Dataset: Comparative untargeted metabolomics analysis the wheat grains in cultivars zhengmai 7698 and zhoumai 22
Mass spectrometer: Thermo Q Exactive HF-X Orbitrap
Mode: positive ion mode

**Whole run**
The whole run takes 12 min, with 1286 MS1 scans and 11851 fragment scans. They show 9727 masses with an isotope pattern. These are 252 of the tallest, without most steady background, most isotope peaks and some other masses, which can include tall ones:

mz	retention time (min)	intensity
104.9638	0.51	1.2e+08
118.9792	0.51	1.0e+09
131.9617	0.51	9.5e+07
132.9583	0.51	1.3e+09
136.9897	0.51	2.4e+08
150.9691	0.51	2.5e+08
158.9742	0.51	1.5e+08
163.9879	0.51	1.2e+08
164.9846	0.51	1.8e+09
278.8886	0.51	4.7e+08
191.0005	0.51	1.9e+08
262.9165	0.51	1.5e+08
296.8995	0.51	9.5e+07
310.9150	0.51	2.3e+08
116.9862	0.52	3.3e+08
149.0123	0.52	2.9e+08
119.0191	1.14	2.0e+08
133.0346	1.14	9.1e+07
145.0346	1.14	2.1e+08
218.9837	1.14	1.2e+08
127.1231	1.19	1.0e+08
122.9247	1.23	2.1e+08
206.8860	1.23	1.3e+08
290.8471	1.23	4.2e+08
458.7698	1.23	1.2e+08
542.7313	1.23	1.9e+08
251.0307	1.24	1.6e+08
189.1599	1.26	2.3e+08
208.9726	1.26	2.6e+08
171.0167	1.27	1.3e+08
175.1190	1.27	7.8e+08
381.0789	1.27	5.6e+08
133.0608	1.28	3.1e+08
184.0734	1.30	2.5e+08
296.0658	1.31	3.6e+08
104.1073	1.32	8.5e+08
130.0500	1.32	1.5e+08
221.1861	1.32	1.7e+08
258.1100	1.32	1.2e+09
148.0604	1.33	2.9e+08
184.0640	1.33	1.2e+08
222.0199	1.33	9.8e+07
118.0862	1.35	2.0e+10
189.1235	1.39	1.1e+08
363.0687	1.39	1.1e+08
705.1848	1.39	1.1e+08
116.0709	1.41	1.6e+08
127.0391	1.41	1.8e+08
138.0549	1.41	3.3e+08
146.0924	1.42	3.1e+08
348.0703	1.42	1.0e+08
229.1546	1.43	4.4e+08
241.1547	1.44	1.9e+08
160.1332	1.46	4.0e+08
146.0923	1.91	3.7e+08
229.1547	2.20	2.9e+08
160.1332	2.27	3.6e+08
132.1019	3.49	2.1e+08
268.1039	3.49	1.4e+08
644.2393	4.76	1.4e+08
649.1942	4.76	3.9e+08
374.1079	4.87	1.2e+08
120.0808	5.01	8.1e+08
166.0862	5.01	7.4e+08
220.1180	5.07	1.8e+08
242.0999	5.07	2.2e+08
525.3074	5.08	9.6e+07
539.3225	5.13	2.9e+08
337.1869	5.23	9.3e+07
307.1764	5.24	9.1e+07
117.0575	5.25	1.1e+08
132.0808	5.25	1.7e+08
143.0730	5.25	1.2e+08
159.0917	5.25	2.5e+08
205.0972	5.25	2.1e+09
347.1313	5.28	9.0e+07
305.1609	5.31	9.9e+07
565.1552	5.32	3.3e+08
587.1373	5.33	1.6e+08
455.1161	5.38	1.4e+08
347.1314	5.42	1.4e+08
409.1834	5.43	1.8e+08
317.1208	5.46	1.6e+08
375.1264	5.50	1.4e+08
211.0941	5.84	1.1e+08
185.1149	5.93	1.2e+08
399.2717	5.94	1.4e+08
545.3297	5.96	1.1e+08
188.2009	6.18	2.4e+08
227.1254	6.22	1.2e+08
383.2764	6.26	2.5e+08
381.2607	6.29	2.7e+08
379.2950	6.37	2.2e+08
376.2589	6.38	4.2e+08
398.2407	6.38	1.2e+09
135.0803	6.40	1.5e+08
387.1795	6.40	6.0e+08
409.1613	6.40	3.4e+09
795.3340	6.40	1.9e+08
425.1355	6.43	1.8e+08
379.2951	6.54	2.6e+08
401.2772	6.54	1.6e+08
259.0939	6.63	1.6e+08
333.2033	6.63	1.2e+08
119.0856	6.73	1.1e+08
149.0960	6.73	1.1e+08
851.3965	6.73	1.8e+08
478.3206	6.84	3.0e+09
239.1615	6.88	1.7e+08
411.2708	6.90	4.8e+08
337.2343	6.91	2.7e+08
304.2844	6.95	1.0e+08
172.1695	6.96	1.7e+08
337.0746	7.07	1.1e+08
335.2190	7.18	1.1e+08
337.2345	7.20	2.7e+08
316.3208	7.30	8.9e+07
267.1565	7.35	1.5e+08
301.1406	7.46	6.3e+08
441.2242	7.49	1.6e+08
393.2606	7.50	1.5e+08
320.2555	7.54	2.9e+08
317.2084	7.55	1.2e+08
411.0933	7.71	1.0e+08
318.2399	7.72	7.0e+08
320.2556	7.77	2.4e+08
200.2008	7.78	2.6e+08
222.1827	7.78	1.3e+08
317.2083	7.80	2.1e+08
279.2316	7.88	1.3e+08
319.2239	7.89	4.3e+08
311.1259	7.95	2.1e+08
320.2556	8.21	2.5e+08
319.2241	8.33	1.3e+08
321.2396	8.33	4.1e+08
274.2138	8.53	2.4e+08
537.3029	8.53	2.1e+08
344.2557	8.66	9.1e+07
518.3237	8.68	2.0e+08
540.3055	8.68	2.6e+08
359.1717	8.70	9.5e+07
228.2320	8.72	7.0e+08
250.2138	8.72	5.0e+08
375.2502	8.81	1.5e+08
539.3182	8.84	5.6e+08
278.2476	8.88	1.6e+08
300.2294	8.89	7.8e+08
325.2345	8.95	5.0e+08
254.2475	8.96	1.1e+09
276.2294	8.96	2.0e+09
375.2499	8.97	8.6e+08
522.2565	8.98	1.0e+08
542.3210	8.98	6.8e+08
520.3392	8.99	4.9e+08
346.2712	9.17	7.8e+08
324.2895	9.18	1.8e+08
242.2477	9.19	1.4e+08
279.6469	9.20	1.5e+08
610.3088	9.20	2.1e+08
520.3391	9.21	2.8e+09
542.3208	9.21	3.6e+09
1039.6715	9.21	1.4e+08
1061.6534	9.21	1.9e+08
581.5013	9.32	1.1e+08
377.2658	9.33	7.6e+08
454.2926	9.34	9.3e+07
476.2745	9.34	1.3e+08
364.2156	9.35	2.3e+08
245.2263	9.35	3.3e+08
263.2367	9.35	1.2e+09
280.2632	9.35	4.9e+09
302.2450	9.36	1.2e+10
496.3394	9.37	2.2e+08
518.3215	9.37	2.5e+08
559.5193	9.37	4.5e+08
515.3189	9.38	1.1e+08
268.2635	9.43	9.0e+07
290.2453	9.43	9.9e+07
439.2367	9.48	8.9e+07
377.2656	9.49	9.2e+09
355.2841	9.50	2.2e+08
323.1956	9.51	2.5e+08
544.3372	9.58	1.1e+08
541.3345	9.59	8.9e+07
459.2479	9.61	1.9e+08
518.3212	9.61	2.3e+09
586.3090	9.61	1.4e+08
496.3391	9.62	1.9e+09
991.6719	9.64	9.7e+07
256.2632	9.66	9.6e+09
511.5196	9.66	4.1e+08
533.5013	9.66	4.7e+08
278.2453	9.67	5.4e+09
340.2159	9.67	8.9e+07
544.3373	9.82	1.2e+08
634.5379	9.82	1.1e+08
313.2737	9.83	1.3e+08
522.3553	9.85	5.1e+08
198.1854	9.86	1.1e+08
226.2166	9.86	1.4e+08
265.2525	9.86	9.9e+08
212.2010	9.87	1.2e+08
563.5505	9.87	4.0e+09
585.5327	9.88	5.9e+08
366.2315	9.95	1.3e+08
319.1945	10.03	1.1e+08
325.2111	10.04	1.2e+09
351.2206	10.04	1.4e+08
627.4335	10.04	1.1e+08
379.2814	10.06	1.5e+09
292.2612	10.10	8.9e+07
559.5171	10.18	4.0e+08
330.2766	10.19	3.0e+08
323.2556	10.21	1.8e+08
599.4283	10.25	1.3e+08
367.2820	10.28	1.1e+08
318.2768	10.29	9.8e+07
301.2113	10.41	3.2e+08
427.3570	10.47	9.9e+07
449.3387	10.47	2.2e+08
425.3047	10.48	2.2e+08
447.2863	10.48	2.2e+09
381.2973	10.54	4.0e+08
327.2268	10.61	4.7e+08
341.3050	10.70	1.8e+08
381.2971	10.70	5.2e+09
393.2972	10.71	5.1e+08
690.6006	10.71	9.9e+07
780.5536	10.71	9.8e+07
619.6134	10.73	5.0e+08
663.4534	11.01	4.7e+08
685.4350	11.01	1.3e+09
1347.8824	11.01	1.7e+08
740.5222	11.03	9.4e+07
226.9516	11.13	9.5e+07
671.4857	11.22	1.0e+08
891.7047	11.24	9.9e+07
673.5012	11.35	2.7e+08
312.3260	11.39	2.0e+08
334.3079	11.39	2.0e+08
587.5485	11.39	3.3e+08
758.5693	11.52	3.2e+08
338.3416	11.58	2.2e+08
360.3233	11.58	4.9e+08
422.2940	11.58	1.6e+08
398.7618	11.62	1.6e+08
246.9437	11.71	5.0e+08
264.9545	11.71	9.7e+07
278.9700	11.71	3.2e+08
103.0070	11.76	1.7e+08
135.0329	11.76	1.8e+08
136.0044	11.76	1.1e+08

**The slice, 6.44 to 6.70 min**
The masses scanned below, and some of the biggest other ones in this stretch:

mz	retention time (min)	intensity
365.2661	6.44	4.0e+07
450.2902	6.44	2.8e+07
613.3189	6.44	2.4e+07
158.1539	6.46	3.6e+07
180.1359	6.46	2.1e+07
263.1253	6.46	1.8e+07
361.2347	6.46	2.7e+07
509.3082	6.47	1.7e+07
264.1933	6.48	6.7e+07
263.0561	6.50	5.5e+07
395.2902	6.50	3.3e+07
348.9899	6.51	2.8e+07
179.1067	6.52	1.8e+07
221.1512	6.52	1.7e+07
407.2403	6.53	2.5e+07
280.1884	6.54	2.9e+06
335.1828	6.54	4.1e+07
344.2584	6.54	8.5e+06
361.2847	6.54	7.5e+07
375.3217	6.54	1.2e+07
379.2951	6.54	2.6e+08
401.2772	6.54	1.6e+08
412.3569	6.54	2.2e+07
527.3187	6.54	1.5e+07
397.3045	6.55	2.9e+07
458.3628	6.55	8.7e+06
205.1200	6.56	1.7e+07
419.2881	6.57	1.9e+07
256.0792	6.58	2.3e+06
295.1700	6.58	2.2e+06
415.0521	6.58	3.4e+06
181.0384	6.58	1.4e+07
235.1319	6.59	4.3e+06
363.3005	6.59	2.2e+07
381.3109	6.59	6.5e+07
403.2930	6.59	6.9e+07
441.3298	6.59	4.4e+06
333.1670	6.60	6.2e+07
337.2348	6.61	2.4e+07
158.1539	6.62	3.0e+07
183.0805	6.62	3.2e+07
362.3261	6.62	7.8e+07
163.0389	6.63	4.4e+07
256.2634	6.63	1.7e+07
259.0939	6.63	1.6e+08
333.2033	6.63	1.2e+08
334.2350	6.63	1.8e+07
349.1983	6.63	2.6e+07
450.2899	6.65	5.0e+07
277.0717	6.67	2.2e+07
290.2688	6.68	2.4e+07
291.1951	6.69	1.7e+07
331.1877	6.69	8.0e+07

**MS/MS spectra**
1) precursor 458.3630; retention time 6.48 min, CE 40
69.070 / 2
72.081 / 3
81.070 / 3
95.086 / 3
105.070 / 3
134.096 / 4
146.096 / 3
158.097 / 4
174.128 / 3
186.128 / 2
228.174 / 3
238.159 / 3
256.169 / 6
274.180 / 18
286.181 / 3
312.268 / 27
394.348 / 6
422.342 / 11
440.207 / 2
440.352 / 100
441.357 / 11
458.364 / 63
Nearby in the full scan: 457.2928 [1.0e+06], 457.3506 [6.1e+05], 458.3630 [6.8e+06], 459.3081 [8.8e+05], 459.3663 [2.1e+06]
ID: The ion is C29H48NO3+. Confidence 0.99. Class: Fatty Acyls.
Peak formulas, by exact mass: 158.097 C11H12N+ | 274.180 C17H24NO2+ | 312.268 C22H34N+ | 394.348 C28H44N+ (CH2O2 + H2O lost) | 422.342 C29H44NO+ (2 H2O lost) | 440.352 C29H46NO2+ (H2O lost) | 458.364 C29H48NO3+ precursor

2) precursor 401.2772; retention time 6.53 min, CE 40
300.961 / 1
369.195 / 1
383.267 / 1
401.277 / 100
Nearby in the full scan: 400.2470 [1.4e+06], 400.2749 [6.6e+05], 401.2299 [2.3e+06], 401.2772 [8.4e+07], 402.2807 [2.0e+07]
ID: Best ion formula, uncertain: C22H38N2NaO3+.

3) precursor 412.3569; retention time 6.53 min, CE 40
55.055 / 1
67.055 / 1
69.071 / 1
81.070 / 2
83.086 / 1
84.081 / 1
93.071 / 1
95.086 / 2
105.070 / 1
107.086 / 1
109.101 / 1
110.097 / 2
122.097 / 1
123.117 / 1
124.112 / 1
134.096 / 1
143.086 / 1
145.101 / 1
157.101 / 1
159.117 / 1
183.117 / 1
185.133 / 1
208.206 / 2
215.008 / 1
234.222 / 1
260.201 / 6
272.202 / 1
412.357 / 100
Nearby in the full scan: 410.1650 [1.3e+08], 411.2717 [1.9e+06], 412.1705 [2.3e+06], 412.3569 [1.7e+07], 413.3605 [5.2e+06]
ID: Best ion formula, uncertain: C28H46NO+. Confidence 0.63.
Peak formulas, by exact mass: 55.055 C4H7+ | 67.055 C5H7+ | 69.071 C5H9+ | 81.070 C6H9+ | 83.086 C6H11+ | 84.081 C5H10N+ | 93.071 C7H9+ | 95.086 C7H11+ | 105.070 C8H9+ | 107.086 C8H11+ | 109.101 C8H13+ | 110.097 C7H12N+ | 122.097 C8H12N+ | 123.117 C9H15+ | 124.112 C8H14N+ | 134.096 C9H12N+ | 143.086 C11H11+ | 145.101 C11H13+ | 157.101 C12H13+ | 159.117 C12H15+ | 183.117 C14H15+ | 185.133 C14H17+ | 208.206 C14H26N+ | 234.222 C16H28N+ | 260.201 C17H26NO+ | 272.202 C18H26NO+ | 412.357 C28H46NO+ precursor

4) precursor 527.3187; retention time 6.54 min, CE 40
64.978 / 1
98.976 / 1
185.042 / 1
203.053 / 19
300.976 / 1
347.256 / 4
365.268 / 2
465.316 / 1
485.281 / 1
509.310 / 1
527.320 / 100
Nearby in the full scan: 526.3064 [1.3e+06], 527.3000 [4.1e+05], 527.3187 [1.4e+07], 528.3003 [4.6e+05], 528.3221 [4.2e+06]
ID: Likely formula C26H48O9 ([M+Na]+, ion C26H48NaO9+). Confidence 0.90.
Peak formulas, by exact mass: 203.053 C6H12NaO6+ | 347.256 C20H36NaO3+ | 365.268 C20H38NaO4+ | 509.310 C26H46NaO8+ (H2O lost) | 527.320 C26H48NaO9+ precursor

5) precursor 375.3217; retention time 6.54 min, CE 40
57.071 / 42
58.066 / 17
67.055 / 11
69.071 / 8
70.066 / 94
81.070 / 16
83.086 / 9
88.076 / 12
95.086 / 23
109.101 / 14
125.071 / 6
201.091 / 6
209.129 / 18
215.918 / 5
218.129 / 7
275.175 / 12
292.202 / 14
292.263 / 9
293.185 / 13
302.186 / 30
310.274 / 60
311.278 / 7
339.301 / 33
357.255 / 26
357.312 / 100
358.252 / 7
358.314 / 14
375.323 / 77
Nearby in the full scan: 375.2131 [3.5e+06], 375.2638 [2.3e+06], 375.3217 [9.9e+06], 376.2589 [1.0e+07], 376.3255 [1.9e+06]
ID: Best ion formula, uncertain: C20H43N2O4+. Confidence 0.63.
Peak formulas, by exact mass: 57.071 C4H9+ | 58.066 C3H8N+ | 67.055 C5H7+ | 69.071 C5H9+ | 70.066 C4H8N+ | 81.070 C6H9+ | 83.086 C6H11+ | 88.076 C4H10NO+ | 95.086 C7H11+ | 109.101 C8H13+ | 125.071 C6H9N2O+ | 310.274 C19H36NO2+ | 339.301 C20H39N2O2+ (2 H2O lost) | 357.312 C20H41N2O3+ (H2O lost) | 375.323 C20H43N2O4+ precursor

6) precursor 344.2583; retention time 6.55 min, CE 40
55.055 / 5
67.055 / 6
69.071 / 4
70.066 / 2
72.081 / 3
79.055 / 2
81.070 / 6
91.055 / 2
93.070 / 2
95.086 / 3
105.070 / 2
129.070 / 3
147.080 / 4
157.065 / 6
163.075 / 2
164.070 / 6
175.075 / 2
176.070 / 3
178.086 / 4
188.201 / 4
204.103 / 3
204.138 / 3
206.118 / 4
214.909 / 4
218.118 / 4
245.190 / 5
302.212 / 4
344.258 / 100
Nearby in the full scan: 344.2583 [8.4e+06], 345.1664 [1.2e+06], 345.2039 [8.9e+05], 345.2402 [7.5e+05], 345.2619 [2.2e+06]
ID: Best ion formula, uncertain: C22H34NO2+. Confidence 0.81.
Peak formulas, by exact mass: 55.055 C4H7+ | 67.055 C5H7+ | 69.071 C5H9+ | 70.066 C4H8N+ | 72.081 C4H10N+ | 79.055 C6H7+ | 81.070 C6H9+ | 91.055 C7H7+ | 93.070 C7H9+ | 95.086 C7H11+ | 105.070 C8H9+ | 129.070 C10H9+ | 147.080 C10H11O+ | 157.065 C11H9O+ | 163.075 C10H11O2+ | 164.070 C9H10NO2+ | 175.075 C11H11O2+ | 176.070 C10H10NO2+ | 178.086 C10H12NO2+ | 188.201 C11H26NO+ | 204.103 C12H14NO2+ | 204.138 C13H18NO+ | 206.118 C12H16NO2+ | 218.118 C13H16NO2+ | 302.212 C19H28NO2+ (C3H6 lost) | 344.258 C22H34NO2+ precursor

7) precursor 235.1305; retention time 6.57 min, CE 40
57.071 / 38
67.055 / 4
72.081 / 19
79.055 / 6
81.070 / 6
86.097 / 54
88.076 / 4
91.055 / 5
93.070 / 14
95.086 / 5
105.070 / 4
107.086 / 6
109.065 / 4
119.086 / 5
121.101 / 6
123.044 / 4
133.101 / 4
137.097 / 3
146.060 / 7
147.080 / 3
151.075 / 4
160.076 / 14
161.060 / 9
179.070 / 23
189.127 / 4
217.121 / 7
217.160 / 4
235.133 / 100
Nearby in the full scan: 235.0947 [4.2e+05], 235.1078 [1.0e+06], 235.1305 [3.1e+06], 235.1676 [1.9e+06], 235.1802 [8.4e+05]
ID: Fragments with one fitting formula: 137.097 C9H13O+, 121.101 C9H13+, 109.065 C7H9O+, 107.086 C8H11+, 95.086 C7H11+, 93.070 C7H9+, 88.076 C4H10NO+, 86.097 C5H12N+, 81.070 C6H9+, 79.055 C6H7+, 72.081 C4H10N+, 67.055 C5H7+, 57.071 C4H9+. The spectrum may be mixed.

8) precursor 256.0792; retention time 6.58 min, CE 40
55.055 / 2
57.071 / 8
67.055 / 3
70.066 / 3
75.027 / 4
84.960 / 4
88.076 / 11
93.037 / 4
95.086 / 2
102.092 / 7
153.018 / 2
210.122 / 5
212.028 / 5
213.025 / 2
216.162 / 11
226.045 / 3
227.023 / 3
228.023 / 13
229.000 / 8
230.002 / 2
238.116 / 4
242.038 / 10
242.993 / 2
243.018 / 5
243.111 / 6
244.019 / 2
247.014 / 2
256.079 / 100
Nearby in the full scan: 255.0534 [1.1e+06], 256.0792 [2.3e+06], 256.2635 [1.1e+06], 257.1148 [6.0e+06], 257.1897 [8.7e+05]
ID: Fragments with one fitting formula: 102.092 C5H12NO+, 88.076 C4H10NO+, 70.066 C4H8N+, 67.055 C5H7+, 57.071 C4H9+.

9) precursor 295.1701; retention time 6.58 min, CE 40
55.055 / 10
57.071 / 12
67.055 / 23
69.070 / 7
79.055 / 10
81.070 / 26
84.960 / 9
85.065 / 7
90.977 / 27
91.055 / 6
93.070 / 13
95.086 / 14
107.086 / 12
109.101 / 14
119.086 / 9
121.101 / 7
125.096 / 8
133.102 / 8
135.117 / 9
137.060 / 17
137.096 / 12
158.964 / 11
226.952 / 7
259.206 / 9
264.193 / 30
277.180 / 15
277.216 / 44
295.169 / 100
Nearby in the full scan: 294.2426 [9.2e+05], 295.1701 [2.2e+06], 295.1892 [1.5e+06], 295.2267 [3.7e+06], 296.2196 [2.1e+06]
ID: Fragments with one fitting formula: 137.096 C9H13O+, 135.117 C10H15+, 133.102 C10H13+, 121.101 C9H13+, 119.086 C9H11+, 109.101 C8H13+, 107.086 C8H11+, 95.086 C7H11+, 93.070 C7H9+, 91.055 C7H7+, 85.065 C5H9O+, 81.070 C6H9+, 79.055 C6H7+, 69.070 C5H9+, 67.055 C5H7+, 57.071 C4H9+, 55.055 C4H7+. The spectrum may be mixed.

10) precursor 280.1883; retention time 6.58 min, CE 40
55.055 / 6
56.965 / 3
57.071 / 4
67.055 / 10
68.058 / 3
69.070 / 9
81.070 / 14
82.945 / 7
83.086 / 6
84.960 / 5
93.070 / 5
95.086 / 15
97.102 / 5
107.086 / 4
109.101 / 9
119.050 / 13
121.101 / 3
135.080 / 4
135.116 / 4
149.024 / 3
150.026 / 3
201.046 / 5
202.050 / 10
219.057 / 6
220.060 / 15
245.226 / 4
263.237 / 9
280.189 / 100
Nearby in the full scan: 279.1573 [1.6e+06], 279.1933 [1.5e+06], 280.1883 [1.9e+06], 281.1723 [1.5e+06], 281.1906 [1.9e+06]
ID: Fragments with one fitting formula: 109.101 C8H13+, 97.102 C7H13+, 95.086 C7H11+, 83.086 C6H11+, 81.070 C6H9+, 69.070 C5H9+, 67.055 C5H7+, 55.055 C4H7+.

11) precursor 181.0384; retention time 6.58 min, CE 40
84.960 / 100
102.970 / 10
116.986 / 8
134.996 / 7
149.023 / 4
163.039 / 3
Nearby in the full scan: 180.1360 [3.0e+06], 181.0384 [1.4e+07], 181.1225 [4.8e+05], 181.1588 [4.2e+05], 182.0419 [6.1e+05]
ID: Likely inorganic or metal-containing ion. Confidence 0.80.

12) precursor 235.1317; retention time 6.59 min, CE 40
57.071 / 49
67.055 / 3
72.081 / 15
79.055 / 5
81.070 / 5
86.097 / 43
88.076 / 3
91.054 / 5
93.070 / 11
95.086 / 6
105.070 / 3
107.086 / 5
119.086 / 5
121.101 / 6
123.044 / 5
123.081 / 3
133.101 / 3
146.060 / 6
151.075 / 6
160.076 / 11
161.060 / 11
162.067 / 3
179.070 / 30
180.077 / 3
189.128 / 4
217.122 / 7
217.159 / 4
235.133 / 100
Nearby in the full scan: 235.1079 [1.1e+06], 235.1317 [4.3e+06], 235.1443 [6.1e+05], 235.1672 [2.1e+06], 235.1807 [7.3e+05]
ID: Precursor loses C4H8 to 179.070. Fragments with one fitting formula: 123.081 C8H11O+, 121.101 C9H13+, 119.086 C9H11+, 107.086 C8H11+, 105.070 C8H9+, 95.086 C7H11+, 93.070 C7H9+, 91.054 C7H7+, 88.076 C4H10NO+, 86.097 C5H12N+, 81.070 C6H9+, 79.055 C6H7+, 72.081 C4H10N+, 67.055 C5H7+, 57.071 C4H9+. The spectrum may be mixed.

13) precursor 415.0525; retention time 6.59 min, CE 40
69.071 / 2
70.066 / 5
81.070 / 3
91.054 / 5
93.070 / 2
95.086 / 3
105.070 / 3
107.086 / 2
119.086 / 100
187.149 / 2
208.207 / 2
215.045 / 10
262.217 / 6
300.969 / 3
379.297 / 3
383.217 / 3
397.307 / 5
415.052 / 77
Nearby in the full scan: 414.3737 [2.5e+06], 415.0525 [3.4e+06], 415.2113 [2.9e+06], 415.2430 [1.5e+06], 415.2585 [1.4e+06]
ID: Best ion formula, uncertain: C20H14Cl2FN4O+. Confidence 0.51. The spectrum may be mixed.
Peak formulas, by exact mass: 70.066 C4H8N+ | 91.054 C7H7+ | 119.086 C9H11+ | 415.052 C20H14Cl2FN4O+ precursor

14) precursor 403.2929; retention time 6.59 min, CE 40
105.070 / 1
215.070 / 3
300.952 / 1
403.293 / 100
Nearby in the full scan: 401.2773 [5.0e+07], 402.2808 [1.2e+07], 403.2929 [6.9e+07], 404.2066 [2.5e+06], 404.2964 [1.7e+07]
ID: The ion is C22H40N2NaO3+. A better scan would help confirm this.

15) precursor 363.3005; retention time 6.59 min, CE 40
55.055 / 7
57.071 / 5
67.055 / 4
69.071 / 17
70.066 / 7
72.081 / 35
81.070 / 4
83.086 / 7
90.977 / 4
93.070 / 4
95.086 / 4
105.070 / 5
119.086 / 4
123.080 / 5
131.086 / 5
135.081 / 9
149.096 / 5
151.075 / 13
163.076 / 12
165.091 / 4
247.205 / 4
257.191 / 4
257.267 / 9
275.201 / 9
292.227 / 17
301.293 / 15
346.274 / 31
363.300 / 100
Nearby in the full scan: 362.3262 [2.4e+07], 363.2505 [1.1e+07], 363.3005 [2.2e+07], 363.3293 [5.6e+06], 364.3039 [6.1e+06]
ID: The ion is C22H39N2O2+. Confidence 0.95.
Peak formulas, by exact mass: 55.055 C4H7+ | 57.071 C4H9+ | 67.055 C5H7+ | 69.071 C5H9+ | 70.066 C4H8N+ | 72.081 C4H10N+ | 81.070 C6H9+ | 83.086 C6H11+ | 93.070 C7H9+ | 95.086 C7H11+ | 105.070 C8H9+ | 119.086 C9H11+ | 123.080 C8H11O+ | 131.086 C10H11+ | 135.081 C9H11O+ | 149.096 C10H13O+ | 151.075 C9H11O2+ | 163.076 C10H11O2+ | 165.091 C10H13O2+ | 247.205 C17H27O+ | 275.201 C18H27O2+ (C4H12N2 lost) | 292.227 C18H30NO2+ (C4H9N lost) | 346.274 C22H36NO2+ (NH3 lost) | 363.300 C22H39N2O2+ precursor

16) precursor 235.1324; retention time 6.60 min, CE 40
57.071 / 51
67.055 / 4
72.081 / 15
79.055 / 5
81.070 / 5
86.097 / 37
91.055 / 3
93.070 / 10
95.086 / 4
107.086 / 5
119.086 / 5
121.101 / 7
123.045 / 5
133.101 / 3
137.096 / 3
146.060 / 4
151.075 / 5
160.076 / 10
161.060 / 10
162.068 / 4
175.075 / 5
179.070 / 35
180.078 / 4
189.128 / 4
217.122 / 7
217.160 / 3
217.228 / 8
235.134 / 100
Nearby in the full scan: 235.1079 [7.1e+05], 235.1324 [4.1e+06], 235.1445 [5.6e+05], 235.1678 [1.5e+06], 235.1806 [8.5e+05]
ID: Precursor loses C4H8 to 179.070. Fragments with one fitting formula: 133.101 C10H13+, 123.045 C7H7O2+, 121.101 C9H13+, 119.086 C9H11+, 107.086 C8H11+, 95.086 C7H11+, 93.070 C7H9+, 91.055 C7H7+, 86.097 C5H12N+, 81.070 C6H9+, 79.055 C6H7+, 72.081 C4H10N+, 67.055 C5H7+, 57.071 C4H9+. The spectrum may be mixed.

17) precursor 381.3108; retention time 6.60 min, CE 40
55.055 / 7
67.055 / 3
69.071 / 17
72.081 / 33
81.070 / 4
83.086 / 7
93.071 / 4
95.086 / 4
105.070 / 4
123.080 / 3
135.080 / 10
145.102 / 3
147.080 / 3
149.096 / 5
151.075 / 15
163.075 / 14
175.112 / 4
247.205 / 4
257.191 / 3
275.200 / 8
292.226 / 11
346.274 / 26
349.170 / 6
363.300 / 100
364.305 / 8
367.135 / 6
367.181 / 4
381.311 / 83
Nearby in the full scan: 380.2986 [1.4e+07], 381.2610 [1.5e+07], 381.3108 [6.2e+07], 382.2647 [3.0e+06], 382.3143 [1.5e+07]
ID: Best ion formula, uncertain: C22H41N2O3+.

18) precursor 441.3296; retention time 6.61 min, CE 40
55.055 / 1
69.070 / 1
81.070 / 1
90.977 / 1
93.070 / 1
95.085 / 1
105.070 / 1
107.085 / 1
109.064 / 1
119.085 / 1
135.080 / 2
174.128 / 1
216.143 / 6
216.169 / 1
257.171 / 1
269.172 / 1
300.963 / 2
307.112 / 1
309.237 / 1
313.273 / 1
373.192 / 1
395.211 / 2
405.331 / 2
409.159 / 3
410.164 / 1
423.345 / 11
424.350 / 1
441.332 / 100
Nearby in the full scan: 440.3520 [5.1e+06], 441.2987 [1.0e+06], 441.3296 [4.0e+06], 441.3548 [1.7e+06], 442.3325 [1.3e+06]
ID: Fragments with one fitting formula: 174.128 C12H16N+, 107.085 C8H11+, 105.070 C8H9+, 95.085 C7H11+, 93.070 C7H9+, 81.070 C6H9+, 69.070 C5H9+, 55.055 C4H7+. The spectrum may be mixed.

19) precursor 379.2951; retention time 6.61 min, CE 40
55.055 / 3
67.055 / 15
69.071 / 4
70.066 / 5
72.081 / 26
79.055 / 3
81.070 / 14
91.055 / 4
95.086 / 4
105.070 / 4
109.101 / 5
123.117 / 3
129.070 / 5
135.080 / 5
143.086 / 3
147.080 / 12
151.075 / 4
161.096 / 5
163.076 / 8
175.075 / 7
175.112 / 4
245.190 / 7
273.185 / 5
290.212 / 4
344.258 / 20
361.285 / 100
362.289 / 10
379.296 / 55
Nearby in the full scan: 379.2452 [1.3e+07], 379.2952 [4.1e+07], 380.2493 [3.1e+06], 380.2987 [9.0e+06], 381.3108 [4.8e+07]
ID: Best ion formula, uncertain: C22H39N2O3+. Confidence 0.78.
Peak formulas, by exact mass: 67.055 C5H7+ | 69.071 C5H9+ | 70.066 C4H8N+ | 72.081 C4H10N+ | 81.070 C6H9+ | 105.070 C8H9+ | 109.101 C8H13+ | 129.070 C10H9+ | 135.080 C9H11O+ | 147.080 C10H11O+ | 151.075 C9H11O2+ | 161.096 C11H13O+ | 163.076 C10H11O2+ | 175.075 C11H11O2+ | 175.112 C12H15O+ | 245.190 C17H25O+ | 344.258 C22H34NO2+ (H2O + NH3 lost) | 361.285 C22H37N2O2+ (H2O lost) | 379.296 C22H39N2O3+ precursor

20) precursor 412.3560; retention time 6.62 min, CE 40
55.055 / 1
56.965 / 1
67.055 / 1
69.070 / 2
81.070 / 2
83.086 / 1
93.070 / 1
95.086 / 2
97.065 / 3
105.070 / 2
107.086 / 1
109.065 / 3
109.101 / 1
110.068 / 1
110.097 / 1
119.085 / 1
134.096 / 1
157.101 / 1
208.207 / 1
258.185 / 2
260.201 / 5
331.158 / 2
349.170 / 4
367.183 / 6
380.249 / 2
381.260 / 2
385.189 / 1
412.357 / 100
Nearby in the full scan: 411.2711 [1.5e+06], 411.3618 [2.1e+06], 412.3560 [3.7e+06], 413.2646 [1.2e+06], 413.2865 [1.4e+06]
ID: Fragments with one fitting formula: 157.101 C12H13+, 134.096 C9H12N+, 110.097 C7H12N+, 109.101 C8H13+, 109.065 C7H9O+, 107.086 C8H11+, 105.070 C8H9+, 97.065 C6H9O+, 95.086 C7H11+, 93.070 C7H9+, 83.086 C6H11+, 81.070 C6H9+, 69.070 C5H9+, 67.055 C5H7+, 55.055 C4H7+.

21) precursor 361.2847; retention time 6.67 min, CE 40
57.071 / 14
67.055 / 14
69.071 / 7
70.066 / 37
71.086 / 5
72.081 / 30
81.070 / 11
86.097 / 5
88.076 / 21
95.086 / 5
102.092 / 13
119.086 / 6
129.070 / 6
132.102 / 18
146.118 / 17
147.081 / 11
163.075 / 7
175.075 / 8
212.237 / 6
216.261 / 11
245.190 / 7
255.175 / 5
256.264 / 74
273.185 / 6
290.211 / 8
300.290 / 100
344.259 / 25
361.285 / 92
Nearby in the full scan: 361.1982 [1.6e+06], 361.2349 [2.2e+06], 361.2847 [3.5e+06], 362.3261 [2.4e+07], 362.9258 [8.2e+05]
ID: Elutes with scan 19, which has this ion among its fragments, so it may be a piece broken off in the ion source. From this scan alone: The ion is C22H37N2O2+. A better scan would help confirm this. Confidence 0.97. The spectrum may be mixed.
Peak formulas, by exact mass: 57.071 C4H9+ | 67.055 C5H7+ | 69.071 C5H9+ | 70.066 C4H8N+ | 71.086 C5H11+ | 72.081 C4H10N+ | 81.070 C6H9+ | 86.097 C5H12N+ | 88.076 C4H10NO+ | 95.086 C7H11+ | 102.092 C5H12NO+ | 119.086 C9H11+ | 129.070 C10H9+ | 132.102 C6H14NO2+ | 146.118 C7H16NO2+ | 147.081 C10H11O+ | 163.075 C10H11O2+ | 175.075 C11H11O2+ | 212.237 C14H30N+ | 245.190 C17H25O+ | 256.264 C16H34NO+ | 273.185 C18H25O2+ (C4H12N2 lost) | 344.259 C22H34NO2+ (NH3 lost) | 361.285 C22H37N2O2+ precursor

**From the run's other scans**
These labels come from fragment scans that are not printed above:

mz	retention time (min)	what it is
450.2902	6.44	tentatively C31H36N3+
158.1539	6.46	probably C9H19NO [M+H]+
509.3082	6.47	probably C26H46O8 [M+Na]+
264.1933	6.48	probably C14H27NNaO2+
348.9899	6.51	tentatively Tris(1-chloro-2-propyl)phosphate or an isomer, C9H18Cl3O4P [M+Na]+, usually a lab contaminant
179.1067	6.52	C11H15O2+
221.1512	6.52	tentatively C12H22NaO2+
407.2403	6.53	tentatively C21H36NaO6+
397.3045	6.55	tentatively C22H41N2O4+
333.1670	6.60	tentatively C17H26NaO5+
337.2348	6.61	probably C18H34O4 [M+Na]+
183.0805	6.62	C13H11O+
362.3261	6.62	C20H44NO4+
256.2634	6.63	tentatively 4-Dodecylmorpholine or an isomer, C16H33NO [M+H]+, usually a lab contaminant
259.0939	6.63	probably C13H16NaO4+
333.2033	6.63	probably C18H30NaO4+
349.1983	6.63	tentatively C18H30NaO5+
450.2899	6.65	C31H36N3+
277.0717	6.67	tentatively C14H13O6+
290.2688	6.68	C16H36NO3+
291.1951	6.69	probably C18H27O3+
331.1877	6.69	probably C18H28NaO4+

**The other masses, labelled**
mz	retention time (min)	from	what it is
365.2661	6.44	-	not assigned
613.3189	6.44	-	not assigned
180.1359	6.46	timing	probably [M+Na]+ of the molecule that gives 158.1539 (C9H19NO)
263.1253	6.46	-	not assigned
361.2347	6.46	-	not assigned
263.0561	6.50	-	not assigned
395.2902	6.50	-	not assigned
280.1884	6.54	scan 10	not assigned
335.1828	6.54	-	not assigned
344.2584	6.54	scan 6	tentatively C22H34NO2+
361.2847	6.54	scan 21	probably C22H37N2O2+ (the spectrum may be mixed)
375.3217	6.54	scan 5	tentatively C20H43N2O4+
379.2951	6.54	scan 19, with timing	probably [M+H-H2O]+ of the molecule that gives 397.3045 (tentatively C22H40N2O4)
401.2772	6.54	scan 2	tentatively C22H38N2NaO3+
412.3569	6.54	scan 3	tentatively C28H46NO+
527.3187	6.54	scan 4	probably C26H48O9 [M+Na]+
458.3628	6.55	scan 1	C29H48NO3+
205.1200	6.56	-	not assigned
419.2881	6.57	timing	probably [M+Na]+ of the molecule that gives 397.3045 (tentatively C22H40N2O4)
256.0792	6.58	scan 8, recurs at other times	not assigned (perhaps background, or a peak's tail)
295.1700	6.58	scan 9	not assigned
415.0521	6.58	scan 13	tentatively C20H14Cl2FN4O+ (the spectrum may be mixed)
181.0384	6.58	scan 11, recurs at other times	probably an inorganic or metal-containing ion (perhaps background, or a peak's tail)
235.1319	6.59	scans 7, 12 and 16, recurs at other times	not assigned (perhaps background, or a peak's tail)
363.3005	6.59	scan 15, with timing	probably [M+H-H2O]+ of the molecule that gives 381.3109 (tentatively C22H40N2O3)
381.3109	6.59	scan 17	tentatively C22H41N2O3+, which with 403.2930 and 363.3005 fits [M+H]+ of C22H40N2O3
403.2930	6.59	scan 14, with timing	probably [M+Na]+ of the molecule that gives 381.3109 (tentatively C22H40N2O3)
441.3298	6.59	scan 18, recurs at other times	not assigned (perhaps background, or a peak's tail)
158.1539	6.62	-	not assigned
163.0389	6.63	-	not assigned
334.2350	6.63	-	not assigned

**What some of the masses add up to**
- At 6.46 min, 2 masses probably come from one molecule, C9H19NO: 158.1539 [M+H]+ and 180.1359 [M+Na]+.
- At 6.55 min, 3 masses probably come from one molecule, C22H40N2O4: 397.3045 [M+H]+, 419.2881 [M+Na]+ and 379.2951 [M+H-H2O]+.
- At 6.59 min, 3 masses probably come from one molecule, C22H40N2O3: 381.3109 [M+H]+, 403.2930 [M+Na]+ and 363.3005 [M+H-H2O]+.